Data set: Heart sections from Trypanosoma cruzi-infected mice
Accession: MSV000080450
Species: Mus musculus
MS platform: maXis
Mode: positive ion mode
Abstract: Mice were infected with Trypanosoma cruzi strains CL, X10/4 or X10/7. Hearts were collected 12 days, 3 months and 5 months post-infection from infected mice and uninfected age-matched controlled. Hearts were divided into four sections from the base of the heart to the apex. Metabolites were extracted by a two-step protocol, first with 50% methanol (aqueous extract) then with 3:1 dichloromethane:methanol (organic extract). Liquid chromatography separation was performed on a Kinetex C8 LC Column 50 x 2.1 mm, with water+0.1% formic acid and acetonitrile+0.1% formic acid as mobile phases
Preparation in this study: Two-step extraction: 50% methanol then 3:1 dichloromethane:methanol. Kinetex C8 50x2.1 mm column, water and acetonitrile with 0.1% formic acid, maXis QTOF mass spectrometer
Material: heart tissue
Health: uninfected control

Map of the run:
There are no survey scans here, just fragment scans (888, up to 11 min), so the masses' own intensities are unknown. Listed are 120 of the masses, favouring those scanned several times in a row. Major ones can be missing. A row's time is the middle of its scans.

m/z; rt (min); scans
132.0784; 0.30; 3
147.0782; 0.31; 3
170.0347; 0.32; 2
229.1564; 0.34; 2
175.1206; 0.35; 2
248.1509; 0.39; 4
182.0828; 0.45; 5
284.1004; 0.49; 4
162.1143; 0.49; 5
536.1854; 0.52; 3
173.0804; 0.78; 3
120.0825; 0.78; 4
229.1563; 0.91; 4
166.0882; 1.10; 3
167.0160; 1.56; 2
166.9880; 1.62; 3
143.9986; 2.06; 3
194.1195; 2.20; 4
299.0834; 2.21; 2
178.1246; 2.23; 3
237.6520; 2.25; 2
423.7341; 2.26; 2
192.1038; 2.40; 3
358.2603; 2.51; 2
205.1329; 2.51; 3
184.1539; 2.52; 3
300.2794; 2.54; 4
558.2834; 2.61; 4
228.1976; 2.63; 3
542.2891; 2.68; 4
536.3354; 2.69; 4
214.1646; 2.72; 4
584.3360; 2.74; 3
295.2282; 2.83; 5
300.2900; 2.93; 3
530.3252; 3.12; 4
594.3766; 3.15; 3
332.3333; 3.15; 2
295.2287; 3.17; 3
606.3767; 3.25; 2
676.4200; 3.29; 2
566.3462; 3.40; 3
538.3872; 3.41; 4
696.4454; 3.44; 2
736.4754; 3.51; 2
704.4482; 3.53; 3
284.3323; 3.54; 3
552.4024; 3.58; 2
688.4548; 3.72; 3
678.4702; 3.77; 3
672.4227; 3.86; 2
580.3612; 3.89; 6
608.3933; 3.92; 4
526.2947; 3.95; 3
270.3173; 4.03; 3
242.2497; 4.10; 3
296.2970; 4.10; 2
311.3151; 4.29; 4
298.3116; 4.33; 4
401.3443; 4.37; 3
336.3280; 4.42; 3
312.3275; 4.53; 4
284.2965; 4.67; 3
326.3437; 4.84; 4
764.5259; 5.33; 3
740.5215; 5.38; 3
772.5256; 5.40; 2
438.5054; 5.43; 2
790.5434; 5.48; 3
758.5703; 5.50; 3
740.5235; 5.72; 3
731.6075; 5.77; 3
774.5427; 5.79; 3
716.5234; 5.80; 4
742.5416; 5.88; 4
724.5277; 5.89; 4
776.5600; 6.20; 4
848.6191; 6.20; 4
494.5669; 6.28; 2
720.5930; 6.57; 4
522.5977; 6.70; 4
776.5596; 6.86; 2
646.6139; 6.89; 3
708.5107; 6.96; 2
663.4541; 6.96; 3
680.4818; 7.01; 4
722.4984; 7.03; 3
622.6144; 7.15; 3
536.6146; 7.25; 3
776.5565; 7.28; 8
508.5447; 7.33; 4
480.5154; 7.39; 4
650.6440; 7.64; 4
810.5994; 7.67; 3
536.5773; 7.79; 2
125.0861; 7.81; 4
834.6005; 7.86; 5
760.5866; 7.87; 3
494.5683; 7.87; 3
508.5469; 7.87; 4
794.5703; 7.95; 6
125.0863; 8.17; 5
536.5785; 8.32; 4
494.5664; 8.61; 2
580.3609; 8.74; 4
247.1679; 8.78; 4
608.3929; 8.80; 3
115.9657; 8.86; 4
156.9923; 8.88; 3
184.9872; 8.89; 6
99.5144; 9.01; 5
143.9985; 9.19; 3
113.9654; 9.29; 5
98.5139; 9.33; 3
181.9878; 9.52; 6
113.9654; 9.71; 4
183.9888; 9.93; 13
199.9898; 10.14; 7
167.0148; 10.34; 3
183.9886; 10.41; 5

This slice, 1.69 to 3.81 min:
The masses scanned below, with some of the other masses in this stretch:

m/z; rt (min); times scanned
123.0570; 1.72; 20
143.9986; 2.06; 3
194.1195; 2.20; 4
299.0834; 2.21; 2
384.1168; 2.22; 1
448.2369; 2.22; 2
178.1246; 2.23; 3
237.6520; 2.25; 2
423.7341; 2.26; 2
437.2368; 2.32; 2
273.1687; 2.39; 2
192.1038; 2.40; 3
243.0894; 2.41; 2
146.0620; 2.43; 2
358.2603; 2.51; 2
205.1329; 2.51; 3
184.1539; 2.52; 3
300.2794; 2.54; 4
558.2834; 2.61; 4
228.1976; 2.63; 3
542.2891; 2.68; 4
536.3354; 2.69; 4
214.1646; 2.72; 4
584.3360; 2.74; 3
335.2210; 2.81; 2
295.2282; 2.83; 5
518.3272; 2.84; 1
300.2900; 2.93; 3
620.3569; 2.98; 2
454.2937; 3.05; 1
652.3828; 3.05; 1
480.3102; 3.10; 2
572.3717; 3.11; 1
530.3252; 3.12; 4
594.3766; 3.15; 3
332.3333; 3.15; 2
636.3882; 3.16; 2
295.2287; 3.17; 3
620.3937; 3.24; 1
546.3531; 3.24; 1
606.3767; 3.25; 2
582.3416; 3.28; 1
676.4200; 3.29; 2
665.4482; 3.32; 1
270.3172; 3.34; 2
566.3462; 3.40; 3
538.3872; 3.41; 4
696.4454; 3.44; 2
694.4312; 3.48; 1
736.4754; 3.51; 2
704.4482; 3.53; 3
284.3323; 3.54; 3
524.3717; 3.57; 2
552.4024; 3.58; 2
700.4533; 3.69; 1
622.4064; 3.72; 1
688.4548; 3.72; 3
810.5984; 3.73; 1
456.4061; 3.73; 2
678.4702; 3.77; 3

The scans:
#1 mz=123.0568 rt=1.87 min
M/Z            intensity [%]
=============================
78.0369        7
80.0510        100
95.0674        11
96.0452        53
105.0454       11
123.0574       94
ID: Neutral formula C6H6N2O ([M+H]+); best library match Isonicotinamide, SMILES NC(=O)c1ccncc1. Stereochemistry is not determined. Belongs to Pyridines and derivatives.
Peaks: 80.0510 C5H6N+ (loss of HNCO) | 96.0452 C5H6NO+ (loss of HCN) | 105.0454 C6H5N2+ (loss of H2O)

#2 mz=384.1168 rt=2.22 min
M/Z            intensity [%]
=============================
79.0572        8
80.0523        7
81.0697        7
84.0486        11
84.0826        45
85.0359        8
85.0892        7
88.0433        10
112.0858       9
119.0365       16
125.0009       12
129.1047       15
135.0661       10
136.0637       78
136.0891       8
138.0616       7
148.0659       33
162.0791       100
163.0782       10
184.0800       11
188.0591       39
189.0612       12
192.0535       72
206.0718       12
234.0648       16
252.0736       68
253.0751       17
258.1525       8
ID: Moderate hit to S-N6-succinyladenosine, O=C(O)CC(Nc1ncnc2c1ncn2C1OC(CO)C(O)C1O)C(=O)O; C14H17N5O8 as [M+H]+. The formula is firmer than the structure. (Nucleosides, nucleotides, and analogues / Purine nucleosides).
Peaks: 206.0718 C13H8N3+ | 252.0736 C9H10N5O4+ (loss of C5H8O4)

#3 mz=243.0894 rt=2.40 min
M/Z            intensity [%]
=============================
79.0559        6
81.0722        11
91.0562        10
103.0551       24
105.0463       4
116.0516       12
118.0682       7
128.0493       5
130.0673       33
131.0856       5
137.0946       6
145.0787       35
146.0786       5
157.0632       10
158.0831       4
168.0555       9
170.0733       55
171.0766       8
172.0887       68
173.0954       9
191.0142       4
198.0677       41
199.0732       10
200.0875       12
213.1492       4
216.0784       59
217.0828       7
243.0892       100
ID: Formula C12H10N4O2, ion [M+H]+. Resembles lumichrome (Cc1cc2nc3nc(O)nc(O)c3nc2cc1C) but not peak for peak; possibly an isomer. Belongs to Organoheterocyclic compounds > Pteridines and derivatives.
Peaks: 103.0551 C8H7+ (loss of C4H4N4O2) | 172.0887 C10H10N3+ (loss of C2HNO2) | 198.0677 C11H8N3O+ (loss of CH3NO) | 216.0784 C11H10N3O2+ (loss of HCN) | 243.0892 C12H11N4O2+ (precursor)

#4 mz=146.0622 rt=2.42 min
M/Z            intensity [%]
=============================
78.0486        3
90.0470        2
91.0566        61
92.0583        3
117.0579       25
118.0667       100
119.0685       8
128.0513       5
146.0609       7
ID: Composition C9H8NO+; not identified further.
Peaks: 118.0667 C8H8N+ (loss of CO) | 146.0609 C9H8NO+ (precursor)

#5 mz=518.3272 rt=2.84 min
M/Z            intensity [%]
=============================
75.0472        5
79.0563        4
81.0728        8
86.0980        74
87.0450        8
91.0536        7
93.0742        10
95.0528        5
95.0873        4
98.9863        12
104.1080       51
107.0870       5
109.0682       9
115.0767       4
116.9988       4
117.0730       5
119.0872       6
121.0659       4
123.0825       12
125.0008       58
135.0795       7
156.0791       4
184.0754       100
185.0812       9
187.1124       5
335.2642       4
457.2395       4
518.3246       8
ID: lysophosphatidylcholine; LPC 18:3; C26H48NO7P; [M+H]+. The chain is known only by its carbons and double bonds.
Peaks: 86.0980 C5H12N+ | 87.0450 C4H7O2+ | 91.0536 C7H7+ | 104.1080 C5H14NO+ | 107.0870 C8H11+ | 115.0767 C6H11O2+ | 119.0872 C9H11+ | 135.0795 C9H11O+ | 156.0791 C4H15NO3P+ | 184.0754 C12H10NO+ | 187.1124 C13H15O+ | 518.3246 C26H49NO7P+ (precursor)

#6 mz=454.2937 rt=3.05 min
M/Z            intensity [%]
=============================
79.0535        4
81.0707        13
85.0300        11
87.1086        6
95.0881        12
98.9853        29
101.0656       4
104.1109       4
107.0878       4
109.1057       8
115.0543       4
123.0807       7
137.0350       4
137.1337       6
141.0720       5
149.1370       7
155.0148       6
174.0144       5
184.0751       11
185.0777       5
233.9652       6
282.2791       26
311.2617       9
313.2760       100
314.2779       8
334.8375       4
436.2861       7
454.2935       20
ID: Composition C21H45NO7P+; not identified further. Class: Glycerophospholipids.
Peaks: 79.0535 C6H7+ | 81.0707 C6H9+ | 85.0300 C4H5O2+ | 98.9853 H4O4P+ | 115.0543 C9H7+ | 123.0807 C8H11O+ | 137.0350 C4H10O3P+ | 137.1337 C10H17+ | 282.2791 C18H36NO+ (loss of C3H9O6P) | 313.2760 C19H37O3+ (loss of C2H8NO4P) | 436.2861 C21H43NO6P+ (loss of H2O) | 454.2935 C21H45NO7P+ (precursor)

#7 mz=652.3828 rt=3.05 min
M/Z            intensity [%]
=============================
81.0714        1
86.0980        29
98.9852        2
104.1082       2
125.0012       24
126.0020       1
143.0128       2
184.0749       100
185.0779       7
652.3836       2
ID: Best ion formula, uncertain: C31H59NO11P+.
Peaks: 86.0980 C5H12N+ | 652.3836 C31H59NO11P+ (precursor)

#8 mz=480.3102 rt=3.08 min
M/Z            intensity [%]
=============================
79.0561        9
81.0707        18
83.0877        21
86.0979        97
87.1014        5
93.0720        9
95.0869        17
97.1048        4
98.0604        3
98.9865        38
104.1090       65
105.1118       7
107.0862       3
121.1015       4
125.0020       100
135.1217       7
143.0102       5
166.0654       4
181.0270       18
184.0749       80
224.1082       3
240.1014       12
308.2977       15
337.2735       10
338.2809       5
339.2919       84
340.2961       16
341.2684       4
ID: Composition C23H47NO7P+; not identified further. Class: Glycerophospholipids.
Peaks: 81.0707 C6H9+ | 86.0979 C5H12N+ | 95.0869 C7H11+ | 143.0102 C2H8O5P+ | 308.2977 C20H38NO+ (loss of C3H9O6P) | 337.2735 C21H37O3+ | 338.2809 C17H41NO3P+ (loss of C6H6O4) | 339.2919 C21H39O3+ (loss of C2H8NO4P) | 341.2684 C20H37O4+ (loss of C3H10NO3P)

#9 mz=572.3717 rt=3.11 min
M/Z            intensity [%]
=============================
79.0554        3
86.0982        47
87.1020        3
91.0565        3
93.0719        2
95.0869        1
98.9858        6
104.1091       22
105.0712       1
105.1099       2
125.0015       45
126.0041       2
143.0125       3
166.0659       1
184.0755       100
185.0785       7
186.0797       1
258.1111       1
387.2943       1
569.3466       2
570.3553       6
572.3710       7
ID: Lipid LPC 22:4 (C30H54NO7P, [M+H]+); chains and positions are not fixed.
Peaks: 98.9858 H4O4P+ | 184.0755 C12H10NO+ | 572.3710 C30H55NO7P+ (precursor)

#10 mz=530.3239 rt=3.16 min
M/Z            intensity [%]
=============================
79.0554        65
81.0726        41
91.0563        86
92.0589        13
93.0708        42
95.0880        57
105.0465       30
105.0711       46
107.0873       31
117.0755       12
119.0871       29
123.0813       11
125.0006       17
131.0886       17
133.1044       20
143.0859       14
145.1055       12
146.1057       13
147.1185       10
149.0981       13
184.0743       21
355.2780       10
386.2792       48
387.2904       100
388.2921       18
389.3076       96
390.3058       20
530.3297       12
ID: Composition C27H49NO7P+; not identified further. Class: Glycerophospholipids.
Peaks: 79.0554 C6H7+ | 93.0708 C7H9+ | 105.0711 C8H9+ | 107.0873 C8H11+ | 119.0871 C9H11+ | 123.0813 C8H11O+ | 143.0859 C11H11+ | 147.1185 C11H15+ | 386.2792 C21H41NO3P+ (loss of C6H8O4) | 387.2904 C25H39O3+ | 389.3076 C25H41O3+ (loss of C2H8NO4P) | 530.3297 C27H49NO7P+ (precursor)

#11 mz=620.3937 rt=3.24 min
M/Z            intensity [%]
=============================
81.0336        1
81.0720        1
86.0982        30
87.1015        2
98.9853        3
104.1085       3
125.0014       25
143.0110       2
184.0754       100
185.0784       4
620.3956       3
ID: Composition C31H59NO9P+; not identified further. Class: Glycerophospholipids.
Peaks: 184.0754 C12H10NO+ | 620.3956 C31H59NO9P+ (precursor)

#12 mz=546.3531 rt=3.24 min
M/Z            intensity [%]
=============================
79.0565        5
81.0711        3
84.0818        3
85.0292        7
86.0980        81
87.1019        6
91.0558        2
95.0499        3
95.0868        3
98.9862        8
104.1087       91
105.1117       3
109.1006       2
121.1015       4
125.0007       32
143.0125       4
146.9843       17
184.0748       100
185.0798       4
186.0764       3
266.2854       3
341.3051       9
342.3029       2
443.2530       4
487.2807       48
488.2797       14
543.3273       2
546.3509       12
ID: Composition C26H54NNaO7P+; not identified further. Class: Glycerophospholipids.
Peaks: 85.0292 C4H5O2+ | 86.0980 C5H12N+ | 104.1087 C5H14NO+ | 146.9843 C4H4O4P+ | 341.3051 C21H41O3+ | 487.2807 C23H45NaO7P+ (loss of C3H9N) | 488.2797 C22H44NNaO7P+ (loss of C4H10) | 546.3509 C26H54NNaO7P+ (precursor)

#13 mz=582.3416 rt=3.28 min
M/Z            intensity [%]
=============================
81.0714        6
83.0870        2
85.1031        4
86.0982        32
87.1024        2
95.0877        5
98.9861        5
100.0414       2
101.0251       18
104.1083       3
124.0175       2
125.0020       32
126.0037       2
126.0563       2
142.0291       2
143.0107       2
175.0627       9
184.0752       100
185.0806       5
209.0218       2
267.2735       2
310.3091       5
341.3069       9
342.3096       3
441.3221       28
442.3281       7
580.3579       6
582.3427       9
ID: Composition C27H53NO10P+; not identified further. Class: Glycerophospholipids.
Peaks: 81.0714 C6H9+ | 86.0982 C5H12N+ | 101.0251 C4H5O3+ | 310.3091 C20H40NO+ | 341.3069 C21H41O3+ | 441.3221 C25H45O6+ (loss of C2H8NO4P) | 582.3427 C27H53NO10P+ (precursor)

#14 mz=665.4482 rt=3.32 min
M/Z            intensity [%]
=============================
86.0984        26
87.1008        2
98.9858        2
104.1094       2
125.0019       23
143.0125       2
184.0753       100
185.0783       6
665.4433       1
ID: Composition C33H66N2O9P+; not identified further. Class: Glycerophospholipids.

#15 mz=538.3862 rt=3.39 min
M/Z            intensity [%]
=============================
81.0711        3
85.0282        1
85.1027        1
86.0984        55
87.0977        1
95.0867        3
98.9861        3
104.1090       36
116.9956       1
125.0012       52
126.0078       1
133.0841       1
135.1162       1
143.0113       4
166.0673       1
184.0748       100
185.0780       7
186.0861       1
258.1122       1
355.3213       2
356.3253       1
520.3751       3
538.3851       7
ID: C27H56NO7P, seen as [M+H]+: LPC 19:0. Class: lysophosphatidylcholine.

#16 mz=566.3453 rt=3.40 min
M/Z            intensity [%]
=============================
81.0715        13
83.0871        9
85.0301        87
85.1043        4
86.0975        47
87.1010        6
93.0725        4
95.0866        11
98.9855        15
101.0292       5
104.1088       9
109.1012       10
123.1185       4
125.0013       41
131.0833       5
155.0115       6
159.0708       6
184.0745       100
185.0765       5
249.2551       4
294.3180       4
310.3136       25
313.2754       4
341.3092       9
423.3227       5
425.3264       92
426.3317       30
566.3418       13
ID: Composition C27H53NO9P+; not identified further. Class: Glycerophospholipids.
Peaks: 81.0715 C6H9+ | 83.0871 C6H11+ | 85.0301 C4H5O2+ | 86.0975 C5H12N+ | 95.0866 C7H11+ | 98.9855 H4O4P+ | 109.1012 C8H13+ | 123.1185 C9H15+ | 294.3180 C20H40N+ | 310.3136 C20H40NO+ | 423.3227 C22H48O5P+ (loss of C5H5NO4) | 425.3264 C25H45O5+ (loss of C2H8NO4P) | 566.3418 C27H53NO9P+ (precursor)

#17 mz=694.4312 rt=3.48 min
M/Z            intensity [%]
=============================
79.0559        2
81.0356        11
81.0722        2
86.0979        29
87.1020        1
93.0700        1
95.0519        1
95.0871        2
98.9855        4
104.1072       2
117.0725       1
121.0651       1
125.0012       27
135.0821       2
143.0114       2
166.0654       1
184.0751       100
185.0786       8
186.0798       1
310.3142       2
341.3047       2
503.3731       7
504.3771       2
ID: Level 3: related to PC 28:3;O3, with -C2H2 (-26.0157 Da). That gives C34H64NO11P ([M+H]+). The formula is firmer than the structure.
Peaks: 79.0559 C6H7+ | 86.0979 C5H12N+ | 93.0700 C7H9+ | 95.0871 C7H11+ | 98.9855 H4O4P+ | 104.1072 C5H14NO+ | 121.0651 C8H9O+ | 135.0821 C9H11O+

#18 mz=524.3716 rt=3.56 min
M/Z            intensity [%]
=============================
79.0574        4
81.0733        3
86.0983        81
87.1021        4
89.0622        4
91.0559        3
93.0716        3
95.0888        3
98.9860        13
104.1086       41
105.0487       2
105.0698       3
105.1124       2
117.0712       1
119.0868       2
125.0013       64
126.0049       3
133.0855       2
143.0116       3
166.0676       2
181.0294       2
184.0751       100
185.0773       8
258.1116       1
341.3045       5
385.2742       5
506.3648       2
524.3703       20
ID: Composition C26H55NO7P+; not identified further. Class: Glycerophospholipids.
Peaks: 104.1086 C5H14NO+ | 341.3045 C21H41O3+ (loss of C5H14NO4P) | 385.2742 C18H42O6P+ (loss of C8H13NO) | 524.3703 C26H55NO7P+ (precursor)

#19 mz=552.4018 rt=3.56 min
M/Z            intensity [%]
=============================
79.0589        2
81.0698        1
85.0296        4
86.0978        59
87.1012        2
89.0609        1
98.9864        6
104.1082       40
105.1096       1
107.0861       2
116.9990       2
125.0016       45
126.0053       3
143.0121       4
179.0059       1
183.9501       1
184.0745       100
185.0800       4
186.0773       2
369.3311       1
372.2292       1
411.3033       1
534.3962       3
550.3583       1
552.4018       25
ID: [M+H]+ of LPC 20:0, C28H58NO7P (rule-based lipid annotation). Branching and the place of the chain on the backbone are not determined.
Peaks: 86.0978 C5H12N+ | 104.1082 C5H14NO+ | 552.4018 C28H59NO7P+ (precursor)

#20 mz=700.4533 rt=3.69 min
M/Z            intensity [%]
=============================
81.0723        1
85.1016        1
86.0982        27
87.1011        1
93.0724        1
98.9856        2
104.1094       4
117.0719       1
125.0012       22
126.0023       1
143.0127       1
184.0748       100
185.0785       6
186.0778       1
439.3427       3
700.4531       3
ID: Composition C35H68NNaO9P+; not identified further. Class: Glycerophospholipids. Another ion of the same compound would help confirm this.

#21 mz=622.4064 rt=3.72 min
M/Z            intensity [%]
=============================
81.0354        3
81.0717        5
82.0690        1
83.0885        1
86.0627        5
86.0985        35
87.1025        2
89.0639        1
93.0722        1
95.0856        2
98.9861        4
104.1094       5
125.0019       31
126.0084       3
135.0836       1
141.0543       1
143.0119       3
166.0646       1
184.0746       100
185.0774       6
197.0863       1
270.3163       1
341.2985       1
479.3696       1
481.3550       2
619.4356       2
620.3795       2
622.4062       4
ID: Likely formula C31H61NO9P ([M]+, ion C31H61NO9P+). Class: Glycerophospholipids.

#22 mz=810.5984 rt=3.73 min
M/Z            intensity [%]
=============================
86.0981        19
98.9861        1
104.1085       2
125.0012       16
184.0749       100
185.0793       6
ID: Fragments are those of a phosphatidylcholine. Mass fits PC 38:4, C46H84NO8P, as [M+H]+.
Peaks: 86.0981 C5H12N+

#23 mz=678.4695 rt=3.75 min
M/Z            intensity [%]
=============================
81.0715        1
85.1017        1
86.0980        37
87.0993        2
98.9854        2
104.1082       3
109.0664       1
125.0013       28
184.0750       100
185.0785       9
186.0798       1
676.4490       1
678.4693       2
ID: Composition C35H69NO9P+; not identified further. Class: Glycerophospholipids.
Peaks: 86.0980 C5H12N+ | 678.4693 C35H69NO9P+ (precursor)

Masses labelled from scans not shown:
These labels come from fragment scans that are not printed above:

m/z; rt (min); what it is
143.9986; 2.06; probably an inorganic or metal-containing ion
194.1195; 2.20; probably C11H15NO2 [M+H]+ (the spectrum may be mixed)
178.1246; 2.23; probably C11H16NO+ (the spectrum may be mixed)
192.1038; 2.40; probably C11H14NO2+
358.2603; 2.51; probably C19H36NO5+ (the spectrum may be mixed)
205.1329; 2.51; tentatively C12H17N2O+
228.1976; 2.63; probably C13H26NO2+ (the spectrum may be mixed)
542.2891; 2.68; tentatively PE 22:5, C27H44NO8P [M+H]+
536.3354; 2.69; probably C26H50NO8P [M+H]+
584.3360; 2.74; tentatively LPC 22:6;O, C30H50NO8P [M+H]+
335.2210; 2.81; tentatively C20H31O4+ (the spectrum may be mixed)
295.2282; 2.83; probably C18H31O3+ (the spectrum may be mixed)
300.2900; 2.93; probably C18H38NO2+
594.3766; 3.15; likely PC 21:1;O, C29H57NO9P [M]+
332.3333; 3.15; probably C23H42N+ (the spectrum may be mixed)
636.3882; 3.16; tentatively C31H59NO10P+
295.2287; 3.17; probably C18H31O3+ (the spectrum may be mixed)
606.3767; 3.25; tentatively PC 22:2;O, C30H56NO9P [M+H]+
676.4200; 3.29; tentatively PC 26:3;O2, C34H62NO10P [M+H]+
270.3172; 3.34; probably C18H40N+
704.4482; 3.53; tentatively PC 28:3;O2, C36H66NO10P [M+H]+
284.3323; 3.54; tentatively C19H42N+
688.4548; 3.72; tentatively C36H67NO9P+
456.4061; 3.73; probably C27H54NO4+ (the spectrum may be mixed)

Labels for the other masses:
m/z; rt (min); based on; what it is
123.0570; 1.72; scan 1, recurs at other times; putatively Isonicotinamide, C6H6N2O [M+H]+ (perhaps background, or a peak's tail)
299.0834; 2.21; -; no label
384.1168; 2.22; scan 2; tentatively S-N6-succinyladenosine or an isomer, C14H17N5O8 [M+H]+
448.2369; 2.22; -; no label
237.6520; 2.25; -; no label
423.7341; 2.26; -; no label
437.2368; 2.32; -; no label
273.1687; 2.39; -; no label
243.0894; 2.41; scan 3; tentatively lumichrome or an isomer, C12H10N4O2 [M+H]+
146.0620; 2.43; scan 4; C9H8NO+
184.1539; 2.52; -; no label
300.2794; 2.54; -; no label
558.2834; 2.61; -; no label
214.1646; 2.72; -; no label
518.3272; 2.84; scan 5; LPC 18:3, C26H48NO7P [M+H]+
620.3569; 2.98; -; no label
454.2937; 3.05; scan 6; C21H45NO7P+
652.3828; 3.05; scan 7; tentatively C31H59NO11P+
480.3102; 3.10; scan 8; C23H47NO7P+
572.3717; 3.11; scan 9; LPC 22:4, C30H54NO7P [M+H]+
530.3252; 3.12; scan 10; C27H49NO7P+
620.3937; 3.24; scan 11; C31H59NO9P+
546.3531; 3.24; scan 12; C26H54NNaO7P+
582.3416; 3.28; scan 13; C27H53NO10P+
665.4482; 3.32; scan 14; C33H66N2O9P+
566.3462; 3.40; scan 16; C27H53NO9P+
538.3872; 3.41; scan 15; putatively LPC 19:0, C27H56NO7P [M+H]+
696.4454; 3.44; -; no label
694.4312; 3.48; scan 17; probably C34H64NO11P [M+H]+
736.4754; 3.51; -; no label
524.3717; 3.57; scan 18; C26H55NO7P+
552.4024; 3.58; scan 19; LPC 20:0, C28H58NO7P [M+H]+
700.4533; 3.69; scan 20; probably C35H68NNaO9P+
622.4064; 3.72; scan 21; probably C31H61NO9P [M]+
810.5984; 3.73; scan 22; PC 38:4, C46H84NO8P [M+H]+
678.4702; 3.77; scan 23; C35H69NO9P+